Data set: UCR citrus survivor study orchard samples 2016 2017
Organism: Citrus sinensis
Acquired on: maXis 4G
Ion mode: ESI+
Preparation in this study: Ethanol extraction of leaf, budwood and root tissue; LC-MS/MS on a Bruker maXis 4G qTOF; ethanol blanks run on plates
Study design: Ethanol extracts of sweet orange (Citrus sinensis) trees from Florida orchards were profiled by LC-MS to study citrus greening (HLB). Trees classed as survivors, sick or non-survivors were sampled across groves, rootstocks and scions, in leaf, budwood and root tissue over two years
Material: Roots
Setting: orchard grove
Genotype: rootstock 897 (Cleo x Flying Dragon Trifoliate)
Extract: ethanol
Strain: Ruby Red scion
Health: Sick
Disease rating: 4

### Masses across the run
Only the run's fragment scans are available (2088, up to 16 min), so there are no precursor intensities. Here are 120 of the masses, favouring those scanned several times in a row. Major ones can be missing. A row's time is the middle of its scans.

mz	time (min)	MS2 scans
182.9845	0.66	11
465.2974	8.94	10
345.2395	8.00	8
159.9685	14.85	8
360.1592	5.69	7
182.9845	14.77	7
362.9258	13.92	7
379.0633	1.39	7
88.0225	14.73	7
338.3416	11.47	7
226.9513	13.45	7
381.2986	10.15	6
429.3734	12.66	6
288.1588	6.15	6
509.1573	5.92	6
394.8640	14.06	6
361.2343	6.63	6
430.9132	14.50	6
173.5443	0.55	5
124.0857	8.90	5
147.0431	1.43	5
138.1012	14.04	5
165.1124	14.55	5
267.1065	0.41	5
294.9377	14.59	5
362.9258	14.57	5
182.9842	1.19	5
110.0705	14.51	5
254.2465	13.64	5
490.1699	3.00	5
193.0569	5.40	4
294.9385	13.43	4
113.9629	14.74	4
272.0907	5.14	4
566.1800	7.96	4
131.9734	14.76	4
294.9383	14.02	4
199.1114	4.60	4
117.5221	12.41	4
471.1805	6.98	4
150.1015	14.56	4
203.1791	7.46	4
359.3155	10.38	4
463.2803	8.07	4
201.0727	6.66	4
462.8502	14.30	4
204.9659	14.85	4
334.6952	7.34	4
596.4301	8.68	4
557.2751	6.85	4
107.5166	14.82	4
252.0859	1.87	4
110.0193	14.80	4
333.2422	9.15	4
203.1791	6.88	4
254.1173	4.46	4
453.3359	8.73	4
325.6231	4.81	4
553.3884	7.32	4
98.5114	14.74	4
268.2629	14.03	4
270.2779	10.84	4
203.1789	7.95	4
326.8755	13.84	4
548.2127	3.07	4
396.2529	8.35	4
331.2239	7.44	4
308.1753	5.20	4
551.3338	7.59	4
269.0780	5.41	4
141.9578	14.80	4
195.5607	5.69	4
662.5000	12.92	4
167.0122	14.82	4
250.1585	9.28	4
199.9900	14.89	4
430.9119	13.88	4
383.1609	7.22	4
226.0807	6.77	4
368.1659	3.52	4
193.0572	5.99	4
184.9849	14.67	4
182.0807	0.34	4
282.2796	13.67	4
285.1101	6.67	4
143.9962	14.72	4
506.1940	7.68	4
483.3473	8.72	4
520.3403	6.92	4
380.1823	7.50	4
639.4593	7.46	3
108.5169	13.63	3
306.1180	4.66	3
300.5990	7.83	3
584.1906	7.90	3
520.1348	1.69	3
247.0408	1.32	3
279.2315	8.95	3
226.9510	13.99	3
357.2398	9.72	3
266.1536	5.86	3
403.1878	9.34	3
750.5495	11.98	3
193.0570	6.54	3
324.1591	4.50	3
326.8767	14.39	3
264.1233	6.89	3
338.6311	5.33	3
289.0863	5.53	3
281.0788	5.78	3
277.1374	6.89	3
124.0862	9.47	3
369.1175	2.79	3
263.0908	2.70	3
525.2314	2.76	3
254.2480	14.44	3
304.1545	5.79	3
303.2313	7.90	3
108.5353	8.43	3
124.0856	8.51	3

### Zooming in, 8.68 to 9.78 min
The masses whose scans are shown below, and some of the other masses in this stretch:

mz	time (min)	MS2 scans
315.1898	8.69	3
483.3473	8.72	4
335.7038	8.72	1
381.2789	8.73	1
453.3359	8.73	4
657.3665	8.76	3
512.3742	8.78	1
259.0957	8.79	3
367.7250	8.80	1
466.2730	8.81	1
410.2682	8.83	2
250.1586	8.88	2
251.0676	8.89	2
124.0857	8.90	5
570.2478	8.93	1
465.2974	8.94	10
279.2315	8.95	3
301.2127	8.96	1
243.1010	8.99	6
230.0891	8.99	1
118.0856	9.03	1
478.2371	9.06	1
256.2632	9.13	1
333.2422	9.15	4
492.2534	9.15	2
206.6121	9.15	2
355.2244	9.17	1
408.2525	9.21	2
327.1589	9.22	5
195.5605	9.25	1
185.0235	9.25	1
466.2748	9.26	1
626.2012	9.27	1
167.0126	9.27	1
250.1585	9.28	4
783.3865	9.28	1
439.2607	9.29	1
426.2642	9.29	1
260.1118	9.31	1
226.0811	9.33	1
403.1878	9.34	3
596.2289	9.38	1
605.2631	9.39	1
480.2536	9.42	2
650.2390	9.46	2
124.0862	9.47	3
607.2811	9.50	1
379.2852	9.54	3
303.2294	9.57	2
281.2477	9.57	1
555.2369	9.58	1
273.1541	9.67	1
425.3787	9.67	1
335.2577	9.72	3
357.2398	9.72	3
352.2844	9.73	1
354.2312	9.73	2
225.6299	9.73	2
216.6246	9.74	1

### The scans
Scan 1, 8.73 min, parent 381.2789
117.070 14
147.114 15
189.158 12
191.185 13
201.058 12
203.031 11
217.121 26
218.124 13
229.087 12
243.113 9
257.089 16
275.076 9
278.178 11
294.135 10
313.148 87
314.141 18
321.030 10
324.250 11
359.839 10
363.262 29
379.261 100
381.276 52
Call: Composition C26H37O2+; not identified further. May be an in-source fragment. Much of the strong signal is not assigned to this ion.

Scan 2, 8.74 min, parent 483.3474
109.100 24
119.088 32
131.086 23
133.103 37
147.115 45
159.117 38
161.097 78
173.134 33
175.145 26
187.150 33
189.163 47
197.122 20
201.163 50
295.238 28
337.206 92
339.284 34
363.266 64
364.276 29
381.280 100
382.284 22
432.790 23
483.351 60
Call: Tentative composition C31H47O4+.

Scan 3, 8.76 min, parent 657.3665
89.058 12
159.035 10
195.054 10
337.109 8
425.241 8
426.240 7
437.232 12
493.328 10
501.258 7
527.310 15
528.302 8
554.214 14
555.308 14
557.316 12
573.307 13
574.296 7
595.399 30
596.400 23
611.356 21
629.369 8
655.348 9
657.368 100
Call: Neutral losses: CO to 629.369. No formula scored well. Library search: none.

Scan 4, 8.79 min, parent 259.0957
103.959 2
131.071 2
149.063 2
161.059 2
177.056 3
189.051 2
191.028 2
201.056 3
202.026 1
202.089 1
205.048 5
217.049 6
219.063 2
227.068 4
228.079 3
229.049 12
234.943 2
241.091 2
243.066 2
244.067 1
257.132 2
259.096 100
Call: Neutral losses: C3H6 to 217.049. Likely formula C15H14O4 ([M+H]+, ion C15H15O4+). Estimated probability 0.78.
Ranked candidates for C15H14O4 [M+H]+: 5-Methoxyseselin, COc1cc2c(c3oc(=O)ccc13)C=CC(C)(C)O2: 0.09 | 5-hydroxy-2,2,8-trimethylpyrano[2,3-f]chromen-10-one, Cc1cc(=O)c2c3c(c(O)cc2o1)C=CC(C)(C)O3: 0.07 | Alloptaeroxylin, Cc1cc(=O)c2c(O)cc3c(c2o1)C=CC(C)(C)O3: 0.04 | none of these: 0.80

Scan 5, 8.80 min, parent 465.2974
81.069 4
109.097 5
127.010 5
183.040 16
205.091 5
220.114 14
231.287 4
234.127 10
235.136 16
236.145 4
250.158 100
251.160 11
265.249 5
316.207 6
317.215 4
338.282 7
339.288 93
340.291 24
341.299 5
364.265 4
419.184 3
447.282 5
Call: Composition C23H46O7P+; not identified further. A better scan would help confirm this.

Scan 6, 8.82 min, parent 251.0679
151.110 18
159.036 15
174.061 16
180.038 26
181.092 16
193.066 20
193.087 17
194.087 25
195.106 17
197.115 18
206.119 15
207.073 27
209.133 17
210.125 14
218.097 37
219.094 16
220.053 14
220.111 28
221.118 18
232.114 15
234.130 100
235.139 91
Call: Tentative composition C14H12NaO3+. This ion alone may not settle the call. Much of the strong signal is not assigned to this ion.

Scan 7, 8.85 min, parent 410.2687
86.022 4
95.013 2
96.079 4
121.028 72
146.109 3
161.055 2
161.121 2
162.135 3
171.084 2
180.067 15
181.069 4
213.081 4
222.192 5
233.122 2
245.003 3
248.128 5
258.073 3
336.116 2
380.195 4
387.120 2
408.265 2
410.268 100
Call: Tentative composition C26H36NO3+. A better scan would help confirm this. Estimated probability 0.79.

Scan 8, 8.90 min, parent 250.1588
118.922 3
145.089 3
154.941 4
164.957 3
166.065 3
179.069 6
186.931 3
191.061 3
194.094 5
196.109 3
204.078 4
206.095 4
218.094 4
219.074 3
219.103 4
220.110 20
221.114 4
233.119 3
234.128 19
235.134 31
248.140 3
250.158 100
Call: Likely formula C18H19N ([M+H]+, ion C18H20N+).

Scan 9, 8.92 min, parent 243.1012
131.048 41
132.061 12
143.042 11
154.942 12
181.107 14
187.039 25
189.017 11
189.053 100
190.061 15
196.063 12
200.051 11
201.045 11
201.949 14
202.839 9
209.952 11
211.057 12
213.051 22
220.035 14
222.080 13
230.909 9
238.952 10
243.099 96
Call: Neutral losses: C4H8 to 187.039. Tentative composition C15H15O3+.

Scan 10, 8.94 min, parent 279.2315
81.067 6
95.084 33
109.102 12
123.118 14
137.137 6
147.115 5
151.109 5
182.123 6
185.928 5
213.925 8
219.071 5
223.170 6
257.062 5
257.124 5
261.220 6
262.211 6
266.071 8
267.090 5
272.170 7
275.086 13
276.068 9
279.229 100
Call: Neutral losses: H2O to 261.220. Composition C18H31O2+; not identified further.

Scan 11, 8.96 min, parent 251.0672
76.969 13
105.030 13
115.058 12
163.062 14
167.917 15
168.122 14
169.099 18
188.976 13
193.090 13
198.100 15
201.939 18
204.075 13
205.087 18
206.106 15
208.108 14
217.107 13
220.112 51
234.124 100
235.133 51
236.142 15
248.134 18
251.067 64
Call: Composition C14H12NaO3+; not identified further. This ion alone may not settle the call.

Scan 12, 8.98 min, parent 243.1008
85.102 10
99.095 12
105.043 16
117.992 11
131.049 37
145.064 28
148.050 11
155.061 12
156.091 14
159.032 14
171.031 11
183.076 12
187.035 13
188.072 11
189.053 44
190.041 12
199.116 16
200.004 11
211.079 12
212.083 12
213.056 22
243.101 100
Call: Tentative composition C15H15O3+.

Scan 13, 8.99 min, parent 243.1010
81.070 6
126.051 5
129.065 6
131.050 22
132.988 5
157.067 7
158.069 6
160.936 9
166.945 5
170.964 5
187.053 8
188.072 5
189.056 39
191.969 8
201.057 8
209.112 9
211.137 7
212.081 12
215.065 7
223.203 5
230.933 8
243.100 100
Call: Tentative composition C15H15O3+.

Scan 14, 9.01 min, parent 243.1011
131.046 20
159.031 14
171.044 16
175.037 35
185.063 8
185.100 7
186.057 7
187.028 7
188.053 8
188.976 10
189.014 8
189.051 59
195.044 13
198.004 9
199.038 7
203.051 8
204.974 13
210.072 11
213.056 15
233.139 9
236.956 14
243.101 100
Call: Composition C15H15O3+; not identified further. A better scan would help confirm this. Much of the strong signal is not assigned to this ion.

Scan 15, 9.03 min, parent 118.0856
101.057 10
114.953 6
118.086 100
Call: Composition C5H12NO2+; not identified further.

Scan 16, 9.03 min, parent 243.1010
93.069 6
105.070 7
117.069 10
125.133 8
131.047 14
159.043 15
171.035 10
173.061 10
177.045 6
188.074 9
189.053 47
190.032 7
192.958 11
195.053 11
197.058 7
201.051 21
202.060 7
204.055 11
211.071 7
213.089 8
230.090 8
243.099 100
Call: Neutral losses: CH2O to 213.089, C2H6O to 197.058. Composition C15H15O3+; not identified further.

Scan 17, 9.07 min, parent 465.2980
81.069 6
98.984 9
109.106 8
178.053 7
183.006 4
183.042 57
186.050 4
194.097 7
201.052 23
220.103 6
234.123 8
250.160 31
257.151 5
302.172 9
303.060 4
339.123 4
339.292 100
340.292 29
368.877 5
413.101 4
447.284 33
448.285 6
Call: Likely formula C23H45O7P ([M+H]+, ion C23H46O7P+). Estimated probability 0.77.

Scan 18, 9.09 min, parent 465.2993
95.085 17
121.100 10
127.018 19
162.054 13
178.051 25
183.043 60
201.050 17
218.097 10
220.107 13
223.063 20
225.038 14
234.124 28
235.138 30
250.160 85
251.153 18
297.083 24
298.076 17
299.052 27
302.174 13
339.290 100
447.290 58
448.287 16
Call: Neutral losses: H2O to 447.290. Tentative composition C23H46O7P+. A better scan would help confirm this.

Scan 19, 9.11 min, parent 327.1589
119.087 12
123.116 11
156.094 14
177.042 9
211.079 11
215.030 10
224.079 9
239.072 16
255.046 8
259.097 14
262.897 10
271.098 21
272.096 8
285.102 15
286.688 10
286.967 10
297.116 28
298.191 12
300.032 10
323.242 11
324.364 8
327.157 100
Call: Neutral losses: C4H8 to 271.098, C5H8 to 259.097. Tentative composition C20H23O4+.

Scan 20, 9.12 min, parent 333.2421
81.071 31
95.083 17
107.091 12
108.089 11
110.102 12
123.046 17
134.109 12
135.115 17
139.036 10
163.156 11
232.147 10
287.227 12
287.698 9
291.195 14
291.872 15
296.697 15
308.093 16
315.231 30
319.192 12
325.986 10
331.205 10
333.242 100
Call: Neutral losses: H2O to 315.231, C3H6 to 291.195. Composition C21H33O3+; not identified further.

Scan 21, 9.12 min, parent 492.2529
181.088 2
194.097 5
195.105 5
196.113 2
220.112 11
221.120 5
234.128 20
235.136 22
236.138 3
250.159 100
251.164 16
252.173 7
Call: Tentative formulas, best first: C33H34NO3+, score 0.42. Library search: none.

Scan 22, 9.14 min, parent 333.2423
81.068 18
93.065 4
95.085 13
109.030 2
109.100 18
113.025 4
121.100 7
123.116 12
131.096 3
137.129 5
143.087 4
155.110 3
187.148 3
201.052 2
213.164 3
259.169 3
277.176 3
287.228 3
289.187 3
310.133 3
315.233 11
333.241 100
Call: Neutral losses: H2O to 315.233. Composition C21H33O3+; not identified further.

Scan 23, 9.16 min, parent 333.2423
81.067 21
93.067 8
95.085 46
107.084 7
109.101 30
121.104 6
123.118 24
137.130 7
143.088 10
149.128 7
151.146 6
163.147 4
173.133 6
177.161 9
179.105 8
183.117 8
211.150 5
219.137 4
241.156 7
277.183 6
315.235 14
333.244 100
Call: Composition C21H33O3+; not identified further. A better scan would help confirm this.

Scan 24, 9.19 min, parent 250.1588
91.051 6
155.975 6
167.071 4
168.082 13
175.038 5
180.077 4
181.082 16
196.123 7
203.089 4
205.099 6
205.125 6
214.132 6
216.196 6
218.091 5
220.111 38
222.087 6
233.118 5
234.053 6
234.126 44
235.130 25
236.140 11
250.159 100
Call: Likely formula C18H19N ([M+H]+, ion C18H20N+).

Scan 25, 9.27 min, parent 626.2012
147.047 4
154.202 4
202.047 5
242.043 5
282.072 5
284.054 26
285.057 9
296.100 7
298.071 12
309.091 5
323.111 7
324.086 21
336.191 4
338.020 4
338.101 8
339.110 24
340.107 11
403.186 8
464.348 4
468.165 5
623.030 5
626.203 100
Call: Tentative formulas, best first: C35H32NO10+, score 0.14. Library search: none.

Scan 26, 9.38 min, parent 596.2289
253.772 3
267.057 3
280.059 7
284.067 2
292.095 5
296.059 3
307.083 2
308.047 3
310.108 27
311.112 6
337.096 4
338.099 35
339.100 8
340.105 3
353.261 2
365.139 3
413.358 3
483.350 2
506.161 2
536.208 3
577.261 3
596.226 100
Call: Tentative formulas, best first: C23H38N3O15+, score 0.14. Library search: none.

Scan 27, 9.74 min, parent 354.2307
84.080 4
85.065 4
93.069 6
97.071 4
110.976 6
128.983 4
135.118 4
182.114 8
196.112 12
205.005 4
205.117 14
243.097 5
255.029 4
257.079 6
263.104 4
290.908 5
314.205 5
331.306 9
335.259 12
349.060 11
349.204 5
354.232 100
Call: Low-mass fragments fit 84.080 C5H10N+. No formula scored well. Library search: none.

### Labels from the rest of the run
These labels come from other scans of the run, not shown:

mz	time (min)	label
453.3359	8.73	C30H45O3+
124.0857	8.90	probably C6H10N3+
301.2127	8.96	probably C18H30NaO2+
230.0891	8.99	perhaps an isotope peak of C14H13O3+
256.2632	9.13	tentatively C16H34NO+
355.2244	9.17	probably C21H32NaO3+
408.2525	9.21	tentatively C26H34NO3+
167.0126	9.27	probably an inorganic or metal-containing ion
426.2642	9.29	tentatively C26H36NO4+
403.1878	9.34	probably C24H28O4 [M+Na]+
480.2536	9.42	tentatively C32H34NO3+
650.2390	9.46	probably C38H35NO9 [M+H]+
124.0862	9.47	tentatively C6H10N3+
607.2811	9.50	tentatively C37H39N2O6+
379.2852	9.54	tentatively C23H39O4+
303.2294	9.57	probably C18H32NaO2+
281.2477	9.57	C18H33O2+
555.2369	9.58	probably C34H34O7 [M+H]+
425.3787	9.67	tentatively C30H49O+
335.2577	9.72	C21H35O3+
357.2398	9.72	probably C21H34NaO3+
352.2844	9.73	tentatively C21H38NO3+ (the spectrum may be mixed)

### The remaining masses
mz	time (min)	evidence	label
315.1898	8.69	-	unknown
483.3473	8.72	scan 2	tentatively C31H47O4+
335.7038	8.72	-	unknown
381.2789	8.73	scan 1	probably C26H37O2+ (the spectrum may be mixed)
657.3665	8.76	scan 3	unknown
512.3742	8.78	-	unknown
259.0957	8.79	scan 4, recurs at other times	probably C15H14O4 [M+H]+ (perhaps background, or a peak's tail)
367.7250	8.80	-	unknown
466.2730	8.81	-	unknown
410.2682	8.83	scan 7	tentatively C26H36NO3+
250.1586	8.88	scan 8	probably C18H19N [M+H]+
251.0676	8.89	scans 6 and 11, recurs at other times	tentatively C14H12NaO3+ (the spectrum may be mixed) (perhaps background, or a peak's tail)
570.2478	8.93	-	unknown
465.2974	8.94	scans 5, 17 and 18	probably C23H45O7P [M+H]+
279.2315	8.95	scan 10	probably C18H31O2+
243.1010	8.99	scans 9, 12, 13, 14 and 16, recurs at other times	tentatively C15H15O3+ (perhaps background, or a peak's tail)
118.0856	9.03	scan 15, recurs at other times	probably C5H12NO2+ (perhaps background, or a peak's tail)
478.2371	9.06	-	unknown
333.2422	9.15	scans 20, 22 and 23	probably C21H33O3+
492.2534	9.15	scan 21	unknown
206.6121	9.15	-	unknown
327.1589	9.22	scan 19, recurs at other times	tentatively C20H23O4+ (perhaps background, or a peak's tail)
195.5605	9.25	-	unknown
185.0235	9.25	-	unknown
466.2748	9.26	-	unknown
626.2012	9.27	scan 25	unknown
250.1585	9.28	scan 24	probably C18H19N [M+H]+
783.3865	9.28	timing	probably [2M+Na]+ of the molecule that gives 403.1878 (C24H28O4)
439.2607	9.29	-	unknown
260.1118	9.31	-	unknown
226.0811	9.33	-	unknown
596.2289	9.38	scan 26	unknown
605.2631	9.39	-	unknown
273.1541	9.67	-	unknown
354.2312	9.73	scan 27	unknown
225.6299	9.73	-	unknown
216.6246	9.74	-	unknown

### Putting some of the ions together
- At 9.34 min, 2 masses probably come from one molecule, C24H28O4: 403.1878 [M+Na]+ and 783.3865 [2M+Na]+.